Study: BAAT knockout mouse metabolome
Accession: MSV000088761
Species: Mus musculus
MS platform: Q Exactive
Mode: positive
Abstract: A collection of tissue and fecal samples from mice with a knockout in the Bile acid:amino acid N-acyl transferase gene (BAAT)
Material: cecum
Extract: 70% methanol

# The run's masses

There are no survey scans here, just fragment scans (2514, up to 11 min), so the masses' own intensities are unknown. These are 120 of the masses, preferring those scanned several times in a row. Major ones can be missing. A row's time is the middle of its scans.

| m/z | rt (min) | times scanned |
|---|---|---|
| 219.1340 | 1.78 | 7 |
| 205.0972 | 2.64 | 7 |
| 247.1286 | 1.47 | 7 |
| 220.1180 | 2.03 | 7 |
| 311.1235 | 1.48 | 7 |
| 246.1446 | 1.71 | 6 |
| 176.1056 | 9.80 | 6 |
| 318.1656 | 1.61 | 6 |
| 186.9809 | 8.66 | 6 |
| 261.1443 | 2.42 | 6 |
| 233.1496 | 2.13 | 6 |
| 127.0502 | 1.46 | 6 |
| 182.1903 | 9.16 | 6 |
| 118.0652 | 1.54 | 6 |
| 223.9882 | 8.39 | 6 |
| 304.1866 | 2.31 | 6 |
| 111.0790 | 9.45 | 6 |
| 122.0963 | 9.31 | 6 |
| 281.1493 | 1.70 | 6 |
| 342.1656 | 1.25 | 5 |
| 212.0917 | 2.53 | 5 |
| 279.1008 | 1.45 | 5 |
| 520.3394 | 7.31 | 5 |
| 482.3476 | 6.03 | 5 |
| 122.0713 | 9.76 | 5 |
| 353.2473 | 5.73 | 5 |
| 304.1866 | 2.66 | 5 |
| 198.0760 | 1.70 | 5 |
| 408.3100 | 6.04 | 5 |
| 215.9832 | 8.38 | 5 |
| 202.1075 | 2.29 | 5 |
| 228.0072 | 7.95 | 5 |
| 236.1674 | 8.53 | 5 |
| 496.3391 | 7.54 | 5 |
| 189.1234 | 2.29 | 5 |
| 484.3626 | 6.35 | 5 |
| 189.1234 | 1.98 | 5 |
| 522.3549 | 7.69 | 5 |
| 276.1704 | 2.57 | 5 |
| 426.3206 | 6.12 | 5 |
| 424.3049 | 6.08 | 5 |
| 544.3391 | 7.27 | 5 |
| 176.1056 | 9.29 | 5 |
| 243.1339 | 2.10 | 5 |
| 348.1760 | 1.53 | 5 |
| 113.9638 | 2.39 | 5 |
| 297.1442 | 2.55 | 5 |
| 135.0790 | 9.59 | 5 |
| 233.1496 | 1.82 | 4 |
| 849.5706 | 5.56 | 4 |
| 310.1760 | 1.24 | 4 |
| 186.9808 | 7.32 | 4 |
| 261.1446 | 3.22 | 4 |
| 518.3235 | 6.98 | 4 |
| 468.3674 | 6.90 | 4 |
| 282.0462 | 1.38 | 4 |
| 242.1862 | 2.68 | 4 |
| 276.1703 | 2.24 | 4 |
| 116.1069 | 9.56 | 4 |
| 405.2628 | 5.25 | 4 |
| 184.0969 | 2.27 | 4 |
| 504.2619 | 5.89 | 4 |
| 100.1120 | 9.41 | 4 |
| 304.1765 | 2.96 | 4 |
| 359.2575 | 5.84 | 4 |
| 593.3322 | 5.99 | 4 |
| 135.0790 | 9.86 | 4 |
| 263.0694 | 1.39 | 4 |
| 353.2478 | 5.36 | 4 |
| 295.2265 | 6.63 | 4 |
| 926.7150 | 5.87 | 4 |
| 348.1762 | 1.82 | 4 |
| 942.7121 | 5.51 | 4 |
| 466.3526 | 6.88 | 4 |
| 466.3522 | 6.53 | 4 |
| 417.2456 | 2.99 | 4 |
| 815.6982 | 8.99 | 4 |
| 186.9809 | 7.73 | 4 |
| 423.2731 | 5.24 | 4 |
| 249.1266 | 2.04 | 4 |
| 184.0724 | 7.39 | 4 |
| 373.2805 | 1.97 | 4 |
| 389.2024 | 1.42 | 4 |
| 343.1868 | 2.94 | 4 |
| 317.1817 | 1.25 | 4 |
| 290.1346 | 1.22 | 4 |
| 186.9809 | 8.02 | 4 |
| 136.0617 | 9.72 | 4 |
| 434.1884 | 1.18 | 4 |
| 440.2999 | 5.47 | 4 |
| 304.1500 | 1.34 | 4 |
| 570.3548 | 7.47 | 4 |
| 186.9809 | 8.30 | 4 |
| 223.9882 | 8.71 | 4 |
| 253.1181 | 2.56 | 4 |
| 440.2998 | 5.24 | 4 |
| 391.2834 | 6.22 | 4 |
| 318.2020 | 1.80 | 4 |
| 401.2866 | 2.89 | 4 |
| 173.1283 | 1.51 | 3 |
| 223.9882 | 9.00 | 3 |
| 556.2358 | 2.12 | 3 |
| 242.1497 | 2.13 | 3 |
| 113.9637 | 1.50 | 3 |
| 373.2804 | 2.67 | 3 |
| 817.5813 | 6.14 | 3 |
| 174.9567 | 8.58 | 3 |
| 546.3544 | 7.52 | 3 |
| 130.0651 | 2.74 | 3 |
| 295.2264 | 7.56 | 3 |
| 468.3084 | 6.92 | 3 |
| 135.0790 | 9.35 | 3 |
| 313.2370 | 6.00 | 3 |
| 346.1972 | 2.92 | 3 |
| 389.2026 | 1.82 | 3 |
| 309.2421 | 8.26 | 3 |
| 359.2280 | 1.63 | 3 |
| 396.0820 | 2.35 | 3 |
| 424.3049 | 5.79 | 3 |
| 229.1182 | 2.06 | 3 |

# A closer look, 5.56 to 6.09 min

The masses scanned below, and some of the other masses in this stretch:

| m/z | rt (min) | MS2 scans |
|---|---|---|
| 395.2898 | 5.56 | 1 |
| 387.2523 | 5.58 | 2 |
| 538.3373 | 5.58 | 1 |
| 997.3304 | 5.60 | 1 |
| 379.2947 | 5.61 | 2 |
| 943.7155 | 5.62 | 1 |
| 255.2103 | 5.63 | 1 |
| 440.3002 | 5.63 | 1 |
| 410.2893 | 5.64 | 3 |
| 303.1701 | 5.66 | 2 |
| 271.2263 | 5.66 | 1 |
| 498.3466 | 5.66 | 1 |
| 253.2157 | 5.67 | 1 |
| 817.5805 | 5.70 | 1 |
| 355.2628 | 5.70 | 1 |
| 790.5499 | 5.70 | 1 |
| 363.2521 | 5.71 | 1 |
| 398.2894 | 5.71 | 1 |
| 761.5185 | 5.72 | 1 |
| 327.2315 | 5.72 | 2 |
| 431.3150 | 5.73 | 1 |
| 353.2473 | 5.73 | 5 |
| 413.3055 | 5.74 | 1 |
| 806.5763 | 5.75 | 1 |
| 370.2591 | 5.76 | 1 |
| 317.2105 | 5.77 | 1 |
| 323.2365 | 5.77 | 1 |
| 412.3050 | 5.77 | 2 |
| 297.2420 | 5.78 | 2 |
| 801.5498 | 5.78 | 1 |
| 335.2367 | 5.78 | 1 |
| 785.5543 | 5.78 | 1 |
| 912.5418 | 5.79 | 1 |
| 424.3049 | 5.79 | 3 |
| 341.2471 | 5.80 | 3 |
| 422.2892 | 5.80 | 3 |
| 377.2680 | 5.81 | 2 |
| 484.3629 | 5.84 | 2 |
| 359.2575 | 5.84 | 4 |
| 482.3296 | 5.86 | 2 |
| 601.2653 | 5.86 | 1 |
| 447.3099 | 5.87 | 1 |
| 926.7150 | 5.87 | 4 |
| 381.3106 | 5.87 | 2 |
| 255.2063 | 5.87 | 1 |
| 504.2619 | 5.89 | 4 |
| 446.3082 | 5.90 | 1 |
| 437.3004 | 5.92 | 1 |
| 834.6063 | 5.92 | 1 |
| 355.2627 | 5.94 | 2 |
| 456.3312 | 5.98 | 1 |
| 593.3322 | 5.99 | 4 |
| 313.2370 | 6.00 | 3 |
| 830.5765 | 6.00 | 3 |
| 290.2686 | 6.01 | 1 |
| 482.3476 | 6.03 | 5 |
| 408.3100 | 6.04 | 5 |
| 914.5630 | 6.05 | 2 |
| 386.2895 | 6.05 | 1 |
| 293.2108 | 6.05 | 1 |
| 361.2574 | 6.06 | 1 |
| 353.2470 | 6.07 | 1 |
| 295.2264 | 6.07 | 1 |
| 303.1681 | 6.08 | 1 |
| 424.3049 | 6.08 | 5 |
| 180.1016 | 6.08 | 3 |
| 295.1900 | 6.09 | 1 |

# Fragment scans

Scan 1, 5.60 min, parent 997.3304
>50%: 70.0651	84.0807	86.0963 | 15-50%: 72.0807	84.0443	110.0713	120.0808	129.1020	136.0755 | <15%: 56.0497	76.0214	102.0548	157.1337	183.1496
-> Fragments with one fitting formula: 157.1337 C8H17N2O+, 136.0755 C8H10NO+, 129.1020 C6H13N2O+, 120.0808 C8H10N+, 110.0713 C5H8N3+, 102.0548 C4H8NO2+, 86.0963 C5H12N+, 84.0807 C5H10N+, 84.0443 C4H6NO+, 72.0807 C4H10N+, 70.0651 C4H8N+, 56.0497 C3H6N+. Formula: undetermined. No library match.

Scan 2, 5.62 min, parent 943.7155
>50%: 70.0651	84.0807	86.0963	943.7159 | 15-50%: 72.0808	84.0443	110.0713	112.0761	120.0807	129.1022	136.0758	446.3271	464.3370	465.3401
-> Fragments with one fitting formula: 136.0758 C8H10NO+, 129.1022 C6H13N2O+, 120.0807 C8H10N+, 112.0761 C6H10NO+, 110.0713 C5H8N3+, 86.0963 C5H12N+, 84.0807 C5H10N+, 84.0443 C4H6NO+, 72.0808 C4H10N+, 70.0651 C4H8N+. Formula: undetermined. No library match.

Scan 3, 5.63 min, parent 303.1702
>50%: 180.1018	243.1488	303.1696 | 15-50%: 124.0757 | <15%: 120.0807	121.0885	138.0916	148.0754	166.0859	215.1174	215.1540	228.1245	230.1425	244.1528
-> [M+H]+ of C17H22N2O3; a weak lead is CCC1=C(C)C(=O)NC1=Cc1[nH]c(C)c(CCC(=O)O)c1C or something close to it.
Structure candidates for C17H22N2O3 [M+H]+, most likely first:
CCC1=C(C)C(=O)NC1=Cc1[nH]c(C)c(CCC(=O)O)c1C (0.36)
CCC1=C(CC)C(=Cc2[nH]cc(CCC(=O)O)c2C)NC1=O (0.03)
other (0.61)
Fragment ions:
303.1696 precursor
243.1488 C15H19N2O+
215.1540 C14H19N2+
215.1174 C13H15N2O+
180.1018 C10H14NO2+
166.0859 C9H12NO2+
148.0754 C9H10NO+
138.0916 C8H12NO+
124.0757 C7H10NO+
120.0807 C8H10N+

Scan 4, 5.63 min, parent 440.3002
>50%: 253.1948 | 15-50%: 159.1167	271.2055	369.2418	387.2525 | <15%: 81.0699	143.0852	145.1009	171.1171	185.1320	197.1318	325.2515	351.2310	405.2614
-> C24H42NO6+; most likely C24H38O6 as [M+NH4]+. No structure assigned.

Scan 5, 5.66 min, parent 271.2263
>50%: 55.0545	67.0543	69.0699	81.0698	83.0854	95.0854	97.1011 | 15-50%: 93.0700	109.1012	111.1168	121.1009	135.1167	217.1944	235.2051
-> Composition C16H31O3+; not identified further. Class: Fatty Acyls.
Fragment ions:
235.2051 C16H27O+
217.1944 C16H25+
135.1167 C10H15+
121.1009 C9H13+
111.1168 C8H15+
109.1012 C8H13+
97.1011 C7H13+
95.0854 C7H11+
93.0700 C7H9+
83.0854 C6H11+
81.0698 C6H9+
69.0699 C5H9+
67.0543 C5H7+
55.0545 C4H7+

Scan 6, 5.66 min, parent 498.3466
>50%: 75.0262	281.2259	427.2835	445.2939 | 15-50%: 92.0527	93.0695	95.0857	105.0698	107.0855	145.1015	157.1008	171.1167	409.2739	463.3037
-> Fragments with one fitting formula: 171.1167 C13H15+, 157.1008 C12H13+, 145.1015 C11H13+, 107.0855 C8H11+, 105.0698 C8H9+, 95.0857 C7H11+, 93.0695 C7H9+. Formula: undetermined. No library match.

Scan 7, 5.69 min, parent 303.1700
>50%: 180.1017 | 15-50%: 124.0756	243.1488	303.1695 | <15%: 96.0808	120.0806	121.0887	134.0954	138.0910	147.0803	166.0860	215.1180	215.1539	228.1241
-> [M+H]+ of C17H22N2O3; a weak lead is CCC1=C(C)C(=O)NC1=Cc1[nH]c(C)c(CCC(=O)O)c1C or something close to it.
Structure candidates for C17H22N2O3 [M+H]+, most likely first:
CCC1=C(C)C(=O)NC1=Cc1[nH]c(C)c(CCC(=O)O)c1C (0.36)
CCC1=C(CC)C(=Cc2[nH]cc(CCC(=O)O)c2C)NC1=O (0.03)
other (0.61)
Fragment ions:
303.1695 precursor
243.1488 C15H19N2O+
215.1180 C13H15N2O+
180.1017 C10H14NO2+
138.0910 C8H12NO+
124.0756 C7H10NO+
120.0806 C8H10N+
96.0808 C6H10N+

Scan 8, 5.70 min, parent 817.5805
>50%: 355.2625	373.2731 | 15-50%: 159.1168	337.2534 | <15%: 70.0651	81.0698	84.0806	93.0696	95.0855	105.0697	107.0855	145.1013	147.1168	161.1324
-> Fragments with one fitting formula: 161.1324 C12H17+, 159.1168 C12H15+, 147.1168 C11H15+, 145.1013 C11H13+, 107.0855 C8H11+, 105.0697 C8H9+, 95.0855 C7H11+, 93.0696 C7H9+, 84.0806 C5H10N+, 81.0698 C6H9+, 70.0651 C4H8N+. Formula: undetermined. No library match.

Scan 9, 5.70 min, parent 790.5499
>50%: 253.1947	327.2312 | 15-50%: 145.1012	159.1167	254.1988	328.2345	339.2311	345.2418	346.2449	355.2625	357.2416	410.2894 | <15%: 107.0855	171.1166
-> Ion formula probably C46H77O10+. What was isolated is the M+1 isotope of that ion.

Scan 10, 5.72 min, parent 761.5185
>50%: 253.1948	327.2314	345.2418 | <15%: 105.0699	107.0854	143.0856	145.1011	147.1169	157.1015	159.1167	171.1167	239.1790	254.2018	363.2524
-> Ion formula probably C44H73O10+.
Fragment ions:
363.2524 C22H35O4+
345.2418 C22H33O3+
327.2314 C22H31O2+
253.1948 C19H25+
239.1790 C18H23+
171.1167 C13H15+
159.1167 C12H15+
157.1015 C12H13+
147.1169 C11H15+
145.1011 C11H13+
143.0856 C11H11+
107.0854 C8H11+
105.0699 C8H9+

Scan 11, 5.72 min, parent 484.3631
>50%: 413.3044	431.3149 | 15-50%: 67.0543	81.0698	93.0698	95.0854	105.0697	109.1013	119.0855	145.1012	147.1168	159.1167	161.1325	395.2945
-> C27H50NO6+; most likely C27H46O6 as [M+NH4]+. No structure assigned. Class: Steroids and steroid derivatives.
Structure candidates for C27H46O6 [M+NH4]+, most likely first:
CC(CCC(O)C(C)C(=O)O)C1CCC2C3C(O)CC4CC(O)CCC4(C)C3CC(O)C12C (0.16)
CC(CCCC(CO)C(=O)O)C1CCC2C3C(O)CC4CC(O)CCC4(C)C3CC(O)C12C (0.15)
CC(CC(O)CC(C)C1CCC2C3C(O)CC4CC(O)CCC4(C)C3CC(O)C12C)C(=O)O (0.09)
CC(CCCC(C)C1CCC2C3C(O)C(O)C4CC(O)CCC4(C)C3CC(O)C12C)C(=O)O (0.04)
CC(CCC(O)C(C)C1CCC2C3C(O)CC4CC(O)CCC4(C)C3CC(O)C12C)C(=O)O (0.03)
other (0.53)
Fragment ions:
431.3149 C27H43O4+
413.3044 C27H41O3+
395.2945 C27H39O2+
161.1325 C12H17+
159.1167 C12H15+
147.1168 C11H15+
145.1012 C11H13+
119.0855 C9H11+
109.1013 C8H13+
105.0697 C8H9+
95.0854 C7H11+
93.0698 C7H9+
81.0698 C6H9+
67.0543 C5H7+

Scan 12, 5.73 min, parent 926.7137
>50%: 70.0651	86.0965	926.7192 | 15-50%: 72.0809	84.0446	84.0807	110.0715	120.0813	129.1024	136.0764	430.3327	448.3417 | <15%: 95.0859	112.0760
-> Fragments with one fitting formula: 129.1024 C6H13N2O+, 120.0813 C8H10N+, 112.0760 C6H10NO+, 110.0715 C5H8N3+, 95.0859 C7H11+, 86.0965 C5H12N+, 84.0807 C5H10N+, 84.0446 C4H6NO+, 72.0809 C4H10N+, 70.0651 C4H8N+. Formula: undetermined. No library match.

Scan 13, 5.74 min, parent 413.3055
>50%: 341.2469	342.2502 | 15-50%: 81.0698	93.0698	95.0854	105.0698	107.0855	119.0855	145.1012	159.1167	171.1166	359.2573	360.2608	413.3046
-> Ion formula probably C27H41O3+.
Fragment ions:
413.3046 precursor
359.2573 C23H35O3+
341.2469 C23H33O2+
171.1166 C13H15+
159.1167 C12H15+
145.1012 C11H13+
119.0855 C9H11+
107.0855 C8H11+
105.0698 C8H9+
95.0854 C7H11+
93.0698 C7H9+
81.0698 C6H9+

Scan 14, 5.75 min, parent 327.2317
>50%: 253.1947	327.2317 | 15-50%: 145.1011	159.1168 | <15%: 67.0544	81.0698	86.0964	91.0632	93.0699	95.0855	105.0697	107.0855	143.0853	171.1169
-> Fragments with one fitting formula: 171.1169 C13H15+, 159.1168 C12H15+, 145.1011 C11H13+, 143.0853 C11H11+, 107.0855 C8H11+, 105.0697 C8H9+, 95.0855 C7H11+, 93.0699 C7H9+, 86.0964 C5H12N+, 81.0698 C6H9+, 67.0544 C5H7+. Formula: undetermined. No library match.

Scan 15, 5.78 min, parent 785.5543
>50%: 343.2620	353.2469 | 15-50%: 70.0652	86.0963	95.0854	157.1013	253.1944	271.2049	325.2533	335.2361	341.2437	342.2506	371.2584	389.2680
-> Fragments with one fitting formula: 157.1013 C12H13+, 95.0854 C7H11+, 86.0963 C5H12N+, 70.0652 C4H8N+. Formula: undetermined. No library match.

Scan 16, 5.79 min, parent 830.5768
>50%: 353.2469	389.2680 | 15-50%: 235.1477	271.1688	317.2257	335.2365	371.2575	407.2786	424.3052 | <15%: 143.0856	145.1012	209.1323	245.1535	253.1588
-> Tentatively 3-Dehydrocholic acid, CC(CCC(=O)O)C1CCC2C3C(O)CC4CC(=O)CCC4(C)C3CC(O)C12C (C24H38O5, [2M+NH4]+). Class: Steroids and steroid derivatives. This ion alone may not settle the call.
Fragment ions:
424.3052 C24H42NO5+
407.2786 C24H39O5+
389.2680 C24H37O4+
371.2575 C24H35O3+
353.2469 C24H33O2+
335.2365 C24H31O+
317.2257 C24H29+
271.1688 C18H23O2+
253.1588 C18H21O+
245.1535 C16H21O2+
235.1477 C18H19+
209.1323 C16H17+
145.1012 C11H13+
143.0856 C11H11+

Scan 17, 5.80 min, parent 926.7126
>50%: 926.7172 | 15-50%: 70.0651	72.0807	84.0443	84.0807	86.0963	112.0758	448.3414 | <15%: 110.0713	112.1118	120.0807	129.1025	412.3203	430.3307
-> Fragments with one fitting formula: 129.1025 C6H13N2O+, 120.0807 C8H10N+, 112.1118 C7H14N+, 112.0758 C6H10NO+, 110.0713 C5H8N3+, 86.0963 C5H12N+, 84.0807 C5H10N+, 84.0443 C4H6NO+, 72.0807 C4H10N+, 70.0651 C4H8N+. Formula: undetermined. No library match.

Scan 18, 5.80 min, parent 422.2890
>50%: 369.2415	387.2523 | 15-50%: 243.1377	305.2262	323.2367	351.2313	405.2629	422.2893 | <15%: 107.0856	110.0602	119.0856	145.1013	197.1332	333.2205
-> [M+NH4]+ of C24H36O5; a weak lead is 3a-7,12-diketo-cholanic-acid, CC(CCC(=O)O)C1CCC2C3C(=O)CC4CC(O)CCC4(C)C3CC(=O)C12C or something close to it. Class: Steroids and steroid derivatives.
Structure candidates for C24H36O5 [M+NH4]+, most likely first:
3a-7,12-diketo-cholanic-acid, CC(CCC(=O)O)C1CCC2C3C(=O)CC4CC(O)CCC4(C)C3CC(=O)C12C (0.46)
other (0.54)
Fragment ions:
422.2893 precursor
405.2629 C24H37O5+
387.2523 C24H35O4+
369.2415 C24H33O3+
351.2313 C24H31O2+
333.2205 C24H29O+
323.2367 C23H31O+
305.2262 C23H29+
197.1332 C15H17+
145.1013 C11H13+
119.0856 C9H11+
107.0856 C8H11+

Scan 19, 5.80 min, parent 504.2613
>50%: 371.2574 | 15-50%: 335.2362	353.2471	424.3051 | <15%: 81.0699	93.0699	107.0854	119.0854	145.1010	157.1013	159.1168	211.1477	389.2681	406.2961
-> Composition C24H42NO8S+; not identified further.

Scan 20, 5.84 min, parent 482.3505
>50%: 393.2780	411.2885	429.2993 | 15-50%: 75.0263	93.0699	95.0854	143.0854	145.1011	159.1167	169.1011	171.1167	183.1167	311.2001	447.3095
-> Fragments with one fitting formula: 171.1167 C13H15+, 169.1011 C13H13+, 159.1167 C12H15+, 145.1011 C11H13+, 143.0854 C11H11+, 95.0854 C7H11+, 93.0699 C7H9+. Formula: undetermined. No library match.

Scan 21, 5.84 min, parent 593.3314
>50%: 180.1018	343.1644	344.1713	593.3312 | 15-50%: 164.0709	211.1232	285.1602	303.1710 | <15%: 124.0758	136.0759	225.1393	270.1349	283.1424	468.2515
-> C33H45N4O6+; most likely C33H44N4O6 as [M+H]+. No structure assigned.
Structure candidates for C33H44N4O6 [M+H]+, most likely first:
CCC1=C(C)C(CC2=NC(=Cc3[nH]c(CC4NC(=O)C(C)C4CC)c(C)c3CCC(=O)O)C(CCC(=O)O)=C2C)NC1=O (in silico) (0.17)
other (0.83)
Fragment ions:
593.3312 precursor
468.2515 C31H34NO3+
343.1644 C19H23N2O4+
303.1710 C17H23N2O3+
285.1602 C17H21N2O2+
225.1393 C15H17N2+
211.1232 C14H15N2+
180.1018 C10H14NO2+
164.0709 C9H10NO2+
136.0759 C8H10NO+
124.0758 C7H10NO+

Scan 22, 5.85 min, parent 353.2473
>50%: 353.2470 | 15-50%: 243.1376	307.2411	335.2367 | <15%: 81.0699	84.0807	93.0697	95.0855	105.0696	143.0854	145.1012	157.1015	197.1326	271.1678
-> Losses from the precursor: H2O to 335.2367, CH2O2 to 307.2411. Fragments with one fitting formula: 157.1015 C12H13+, 145.1012 C11H13+, 143.0854 C11H11+, 105.0696 C8H9+, 95.0855 C7H11+, 93.0697 C7H9+, 84.0807 C5H10N+, 81.0699 C6H9+. Formula: undetermined. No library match.

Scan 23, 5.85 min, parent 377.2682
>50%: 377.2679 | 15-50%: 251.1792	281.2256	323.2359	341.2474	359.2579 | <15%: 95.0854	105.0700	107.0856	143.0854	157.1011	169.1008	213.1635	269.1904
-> Composition C23H37O4+; not identified further.
Fragment ions:
377.2679 precursor
359.2579 C23H35O3+
341.2474 C23H33O2+
323.2359 C23H31O+
281.2256 C21H29+
213.1635 C16H21+
169.1008 C13H13+
157.1011 C12H13+
143.0854 C11H11+
107.0856 C8H11+
105.0700 C8H9+
95.0854 C7H11+

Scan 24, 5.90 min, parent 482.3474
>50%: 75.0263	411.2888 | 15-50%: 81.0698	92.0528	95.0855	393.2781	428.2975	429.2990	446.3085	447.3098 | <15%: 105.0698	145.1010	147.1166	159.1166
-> C27H48NO6+; most likely C27H44O6 as [M+NH4]+. No structure assigned. Class: Steroids and steroid derivatives. This scan alone may not settle the call.
Fragment ions:
447.3098 C27H43O5+
429.2990 C27H41O4+
411.2888 C27H39O3+
393.2781 C27H37O2+
159.1166 C12H15+
147.1166 C11H15+
145.1010 C11H13+
105.0698 C8H9+
95.0855 C7H11+
81.0698 C6H9+

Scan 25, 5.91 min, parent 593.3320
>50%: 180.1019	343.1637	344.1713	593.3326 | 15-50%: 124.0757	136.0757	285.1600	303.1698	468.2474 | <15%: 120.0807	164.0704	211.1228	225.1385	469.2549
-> Tentatively Urobilinogen, CCC1=C(C)C(Cc2[nH]c(Cc3[nH]c(CC4NC(=O)C(C)=C4CC)c(C)c3CCC(=O)O)c(CCC(=O)O)c2C)NC1=O (C33H44N4O6, [M+H]+). Class: Tetrapyrroles and derivatives.
Structure candidates for C33H44N4O6 [M+H]+, most likely first:
Urobilinogen, CCC1=C(C)C(Cc2[nH]c(Cc3[nH]c(CC4NC(=O)C(C)=C4CC)c(C)c3CCC(=O)O)c(CCC(=O)O)c2C)NC1=O (0.67)
CCC1=C(C)C(Cc2[nH]c(Cc3[nH]c(CC4NC(=O)C(CC)=C4C)c(C)c3CCC(=O)O)c(CCC(=O)O)c2C)NC1=O (0.06)
other (0.27)
Fragment ions:
593.3326 precursor
469.2549 C26H35N3O5+•
468.2474 C26H34N3O5+
343.1637 C19H23N2O4+
303.1698 C17H23N2O3+
285.1600 C17H21N2O2+
225.1385 C15H17N2+
211.1228 C14H15N2+
180.1019 C10H14NO2+
164.0704 C9H10NO2+
136.0757 C8H10NO+
124.0757 C7H10NO+
120.0807 C8H10N+

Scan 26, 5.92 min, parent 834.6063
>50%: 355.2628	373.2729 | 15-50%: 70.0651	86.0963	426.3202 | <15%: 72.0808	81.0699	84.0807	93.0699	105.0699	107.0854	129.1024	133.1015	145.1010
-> Likely cholic acid, CC(CCC(=O)O)C1CCC2C3C(O)CC4CC(O)CCC4(C)C3CC(O)C12C or a close isomer (C24H40O5, [2M+NH4]+). Class: Steroids and steroid derivatives. This ion alone may not settle the call.
Fragment ions:
426.3202 C24H44NO5+
373.2729 C24H37O3+
355.2628 C24H35O2+
145.1010 C11H13+
133.1015 C10H13+
107.0854 C8H11+
105.0699 C8H9+
93.0699 C7H9+
86.0963 C5H12N+
84.0807 C5H10N+
81.0699 C6H9+
72.0808 C4H10N+
70.0651 C4H8N+

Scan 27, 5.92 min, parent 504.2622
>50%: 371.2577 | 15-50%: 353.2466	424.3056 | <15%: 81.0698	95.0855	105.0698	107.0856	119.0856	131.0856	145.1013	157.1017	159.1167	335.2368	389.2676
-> Composition C24H42NO8S+; not identified further.

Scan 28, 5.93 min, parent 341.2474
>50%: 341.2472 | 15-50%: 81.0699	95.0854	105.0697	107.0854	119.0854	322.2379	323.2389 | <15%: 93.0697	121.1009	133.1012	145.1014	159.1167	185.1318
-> Composition C23H33O2+; not identified further.
Structure candidates for C23H36O4 [M+H-2H2O]+, most likely first:
CC(CC(=O)O)C1CCC2C3C=CC4CC(O)CCC4(C)C3CC(O)C12C (0.10)
CC(CC(=O)O)C1C=CC2C3C(O)CC4CC(O)CCC4(C)C3CCC12C (in silico) (0.05)
other (0.85)
Fragment ions:
341.2472 precursor
185.1318 C14H17+
159.1167 C12H15+
145.1014 C11H13+
133.1012 C10H13+
121.1009 C9H13+
119.0854 C9H11+
107.0854 C8H11+
105.0697 C8H9+
95.0854 C7H11+
93.0697 C7H9+
81.0699 C6H9+

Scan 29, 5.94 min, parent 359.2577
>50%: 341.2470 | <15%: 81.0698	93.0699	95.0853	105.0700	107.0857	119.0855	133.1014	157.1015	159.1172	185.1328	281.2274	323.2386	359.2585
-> [M+H-2H2O]+ of C23H38O5; a weak lead is Norcholic acid, CC(CC(=O)O)C1CCC2C3C(O)CC4CC(O)CCC4(C)C3CC(O)C12C or something close to it. Class: Steroids and steroid derivatives.
Structure candidates for C23H38O5 [M+H-2H2O]+, most likely first:
Norcholic acid, CC(CC(=O)O)C1CCC2C3C(O)CC4CC(O)CCC4(C)C3CC(O)C12C (0.10)
Noravicholic acid, CC(CC(=O)O)C1C(O)CC2C3C(O)CC4CC(O)CCC4(C)C3CCC21C (0.07)
other (0.83)
Fragment ions:
359.2585 precursor
341.2470 C23H33O2+
185.1328 C14H17+
159.1172 C12H15+
157.1015 C12H13+
133.1014 C10H13+
119.0855 C9H11+
107.0857 C8H11+
105.0700 C8H9+
95.0853 C7H11+
93.0699 C7H9+
81.0698 C6H9+

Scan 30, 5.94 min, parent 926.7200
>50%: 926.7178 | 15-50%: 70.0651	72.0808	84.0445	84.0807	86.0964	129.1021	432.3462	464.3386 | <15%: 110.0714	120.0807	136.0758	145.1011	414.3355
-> Fragments with one fitting formula: 145.1011 C11H13+, 136.0758 C8H10NO+, 129.1021 C6H13N2O+, 120.0807 C8H10N+, 110.0714 C5H8N3+, 86.0964 C5H12N+, 84.0807 C5H10N+, 84.0445 C4H6NO+, 72.0808 C4H10N+, 70.0651 C4H8N+. Formula: undetermined. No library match.

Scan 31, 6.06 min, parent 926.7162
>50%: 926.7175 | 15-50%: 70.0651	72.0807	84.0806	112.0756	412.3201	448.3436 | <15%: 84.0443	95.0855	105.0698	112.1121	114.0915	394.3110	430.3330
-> Fragments with one fitting formula: 114.0915 C6H12NO+, 112.1121 C7H14N+, 112.0756 C6H10NO+, 105.0698 C8H9+, 95.0855 C7H11+, 84.0806 C5H10N+, 84.0443 C4H6NO+, 72.0807 C4H10N+, 70.0651 C4H8N+. Formula: undetermined. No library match.

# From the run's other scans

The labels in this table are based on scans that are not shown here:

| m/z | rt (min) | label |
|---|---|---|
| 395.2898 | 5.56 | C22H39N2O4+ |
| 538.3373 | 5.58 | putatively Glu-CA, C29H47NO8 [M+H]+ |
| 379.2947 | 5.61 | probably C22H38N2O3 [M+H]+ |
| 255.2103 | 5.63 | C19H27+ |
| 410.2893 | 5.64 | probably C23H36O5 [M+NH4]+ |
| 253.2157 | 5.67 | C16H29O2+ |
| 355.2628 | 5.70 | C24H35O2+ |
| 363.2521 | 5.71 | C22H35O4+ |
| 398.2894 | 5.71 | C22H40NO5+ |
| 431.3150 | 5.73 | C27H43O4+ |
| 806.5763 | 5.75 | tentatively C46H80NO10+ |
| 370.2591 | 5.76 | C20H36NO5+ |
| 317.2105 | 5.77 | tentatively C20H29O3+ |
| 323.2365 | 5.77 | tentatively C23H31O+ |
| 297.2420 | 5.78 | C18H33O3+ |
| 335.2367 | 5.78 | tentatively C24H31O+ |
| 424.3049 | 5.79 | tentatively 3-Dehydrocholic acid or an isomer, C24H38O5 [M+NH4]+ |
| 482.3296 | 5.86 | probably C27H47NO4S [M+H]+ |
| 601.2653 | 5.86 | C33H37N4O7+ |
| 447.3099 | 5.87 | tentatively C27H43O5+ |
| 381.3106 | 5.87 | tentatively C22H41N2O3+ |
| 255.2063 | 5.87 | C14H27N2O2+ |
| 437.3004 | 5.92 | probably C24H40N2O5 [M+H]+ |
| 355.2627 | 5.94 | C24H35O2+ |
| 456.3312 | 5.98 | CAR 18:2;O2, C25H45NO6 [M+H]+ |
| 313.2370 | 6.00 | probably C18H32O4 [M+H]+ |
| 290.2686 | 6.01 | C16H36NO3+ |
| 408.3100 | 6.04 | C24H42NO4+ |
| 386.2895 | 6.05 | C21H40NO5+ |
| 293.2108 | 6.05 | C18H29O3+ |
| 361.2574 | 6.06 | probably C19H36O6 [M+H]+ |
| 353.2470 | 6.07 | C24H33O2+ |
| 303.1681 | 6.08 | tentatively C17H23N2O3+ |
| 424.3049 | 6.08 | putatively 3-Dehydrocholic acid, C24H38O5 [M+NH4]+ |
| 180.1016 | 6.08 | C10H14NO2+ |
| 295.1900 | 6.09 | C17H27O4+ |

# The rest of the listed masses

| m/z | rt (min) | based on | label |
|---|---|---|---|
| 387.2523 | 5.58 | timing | probably [M+H-2H2O]+ of the molecule that gives 440.3002 (C24H38O6) |
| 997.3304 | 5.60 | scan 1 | unknown |
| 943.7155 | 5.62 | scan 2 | unknown |
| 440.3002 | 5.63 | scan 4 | probably C24H38O6 [M+NH4]+ |
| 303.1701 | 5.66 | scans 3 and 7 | tentatively CCC1=C(C)C(=O)NC1=Cc1[nH]c(C)c(CCC(=O)O)c1C or an isomer, C17H22N2O3 [M+H]+ |
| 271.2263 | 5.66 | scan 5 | C16H31O3+ |
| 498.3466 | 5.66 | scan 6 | unknown |
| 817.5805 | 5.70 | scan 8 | unknown |
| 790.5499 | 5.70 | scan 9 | perhaps an isotope peak of C46H77O10+ |
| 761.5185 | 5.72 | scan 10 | tentatively C44H73O10+ |
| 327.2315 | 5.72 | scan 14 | unknown |
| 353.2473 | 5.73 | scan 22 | unknown |
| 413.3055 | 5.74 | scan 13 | tentatively C27H41O3+ |
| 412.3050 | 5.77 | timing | probably [M+NH4]+ of the molecule that gives 359.2575 (tentatively Norcholic acid or an isomer) |
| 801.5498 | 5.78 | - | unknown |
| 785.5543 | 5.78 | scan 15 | unknown |
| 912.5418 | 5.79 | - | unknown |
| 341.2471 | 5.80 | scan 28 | C23H33O2+ |
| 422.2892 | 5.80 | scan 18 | tentatively 3a-7,12-diketo-cholanic-acid or an isomer, C24H36O5 [M+NH4]+ |
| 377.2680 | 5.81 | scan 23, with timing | probably [M+H-H2O]+ of the molecule that gives 359.2575 (tentatively Norcholic acid or an isomer) |
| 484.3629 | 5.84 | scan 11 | probably C27H46O6 [M+NH4]+ |
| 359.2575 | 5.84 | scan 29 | tentatively Norcholic acid or an isomer, C23H38O5 [M+H-2H2O]+ |
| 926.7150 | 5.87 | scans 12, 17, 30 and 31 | unknown |
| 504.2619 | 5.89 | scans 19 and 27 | probably C24H42NO8S+ |
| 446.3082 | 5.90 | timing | probably [M+H-2H2O]+ of the molecule that gives 482.3296 (C27H47NO4S) |
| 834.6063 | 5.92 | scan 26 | likely cholic acid or an isomer, C24H40O5 [2M+NH4]+ |
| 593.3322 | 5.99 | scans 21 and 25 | tentatively Urobilinogen, C33H44N4O6 [M+H]+ |
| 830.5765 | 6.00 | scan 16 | tentatively 3-Dehydrocholic acid, C24H38O5 [2M+NH4]+ |
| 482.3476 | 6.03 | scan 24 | probably C27H44O6 [M+NH4]+ |
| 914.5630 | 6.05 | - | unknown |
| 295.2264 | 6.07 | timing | probably [M+H-H2O]+ of the molecule that gives 313.2370 (C18H32O4) |

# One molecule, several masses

- At 5.63 min, 2 masses probably come from one molecule, C24H38O6: 440.3002 [M+NH4]+ and 387.2523 [M+H-2H2O]+.
- At 5.84 min, 3 masses probably come from one molecule, tentatively Norcholic acid or an isomer (C23H38O5): 359.2575 [M+H-2H2O]+, 412.3050 [M+NH4]+ and 377.2680 [M+H-H2O]+.
- At 5.86 min, 2 masses probably come from one molecule, C27H47NO4S: 482.3296 [M+H]+ and 446.3082 [M+H-2H2O]+.
- At 6.00 min, 2 masses probably come from one molecule, C18H32O4: 313.2370 [M+H]+ and 295.2264 [M+H-H2O]+.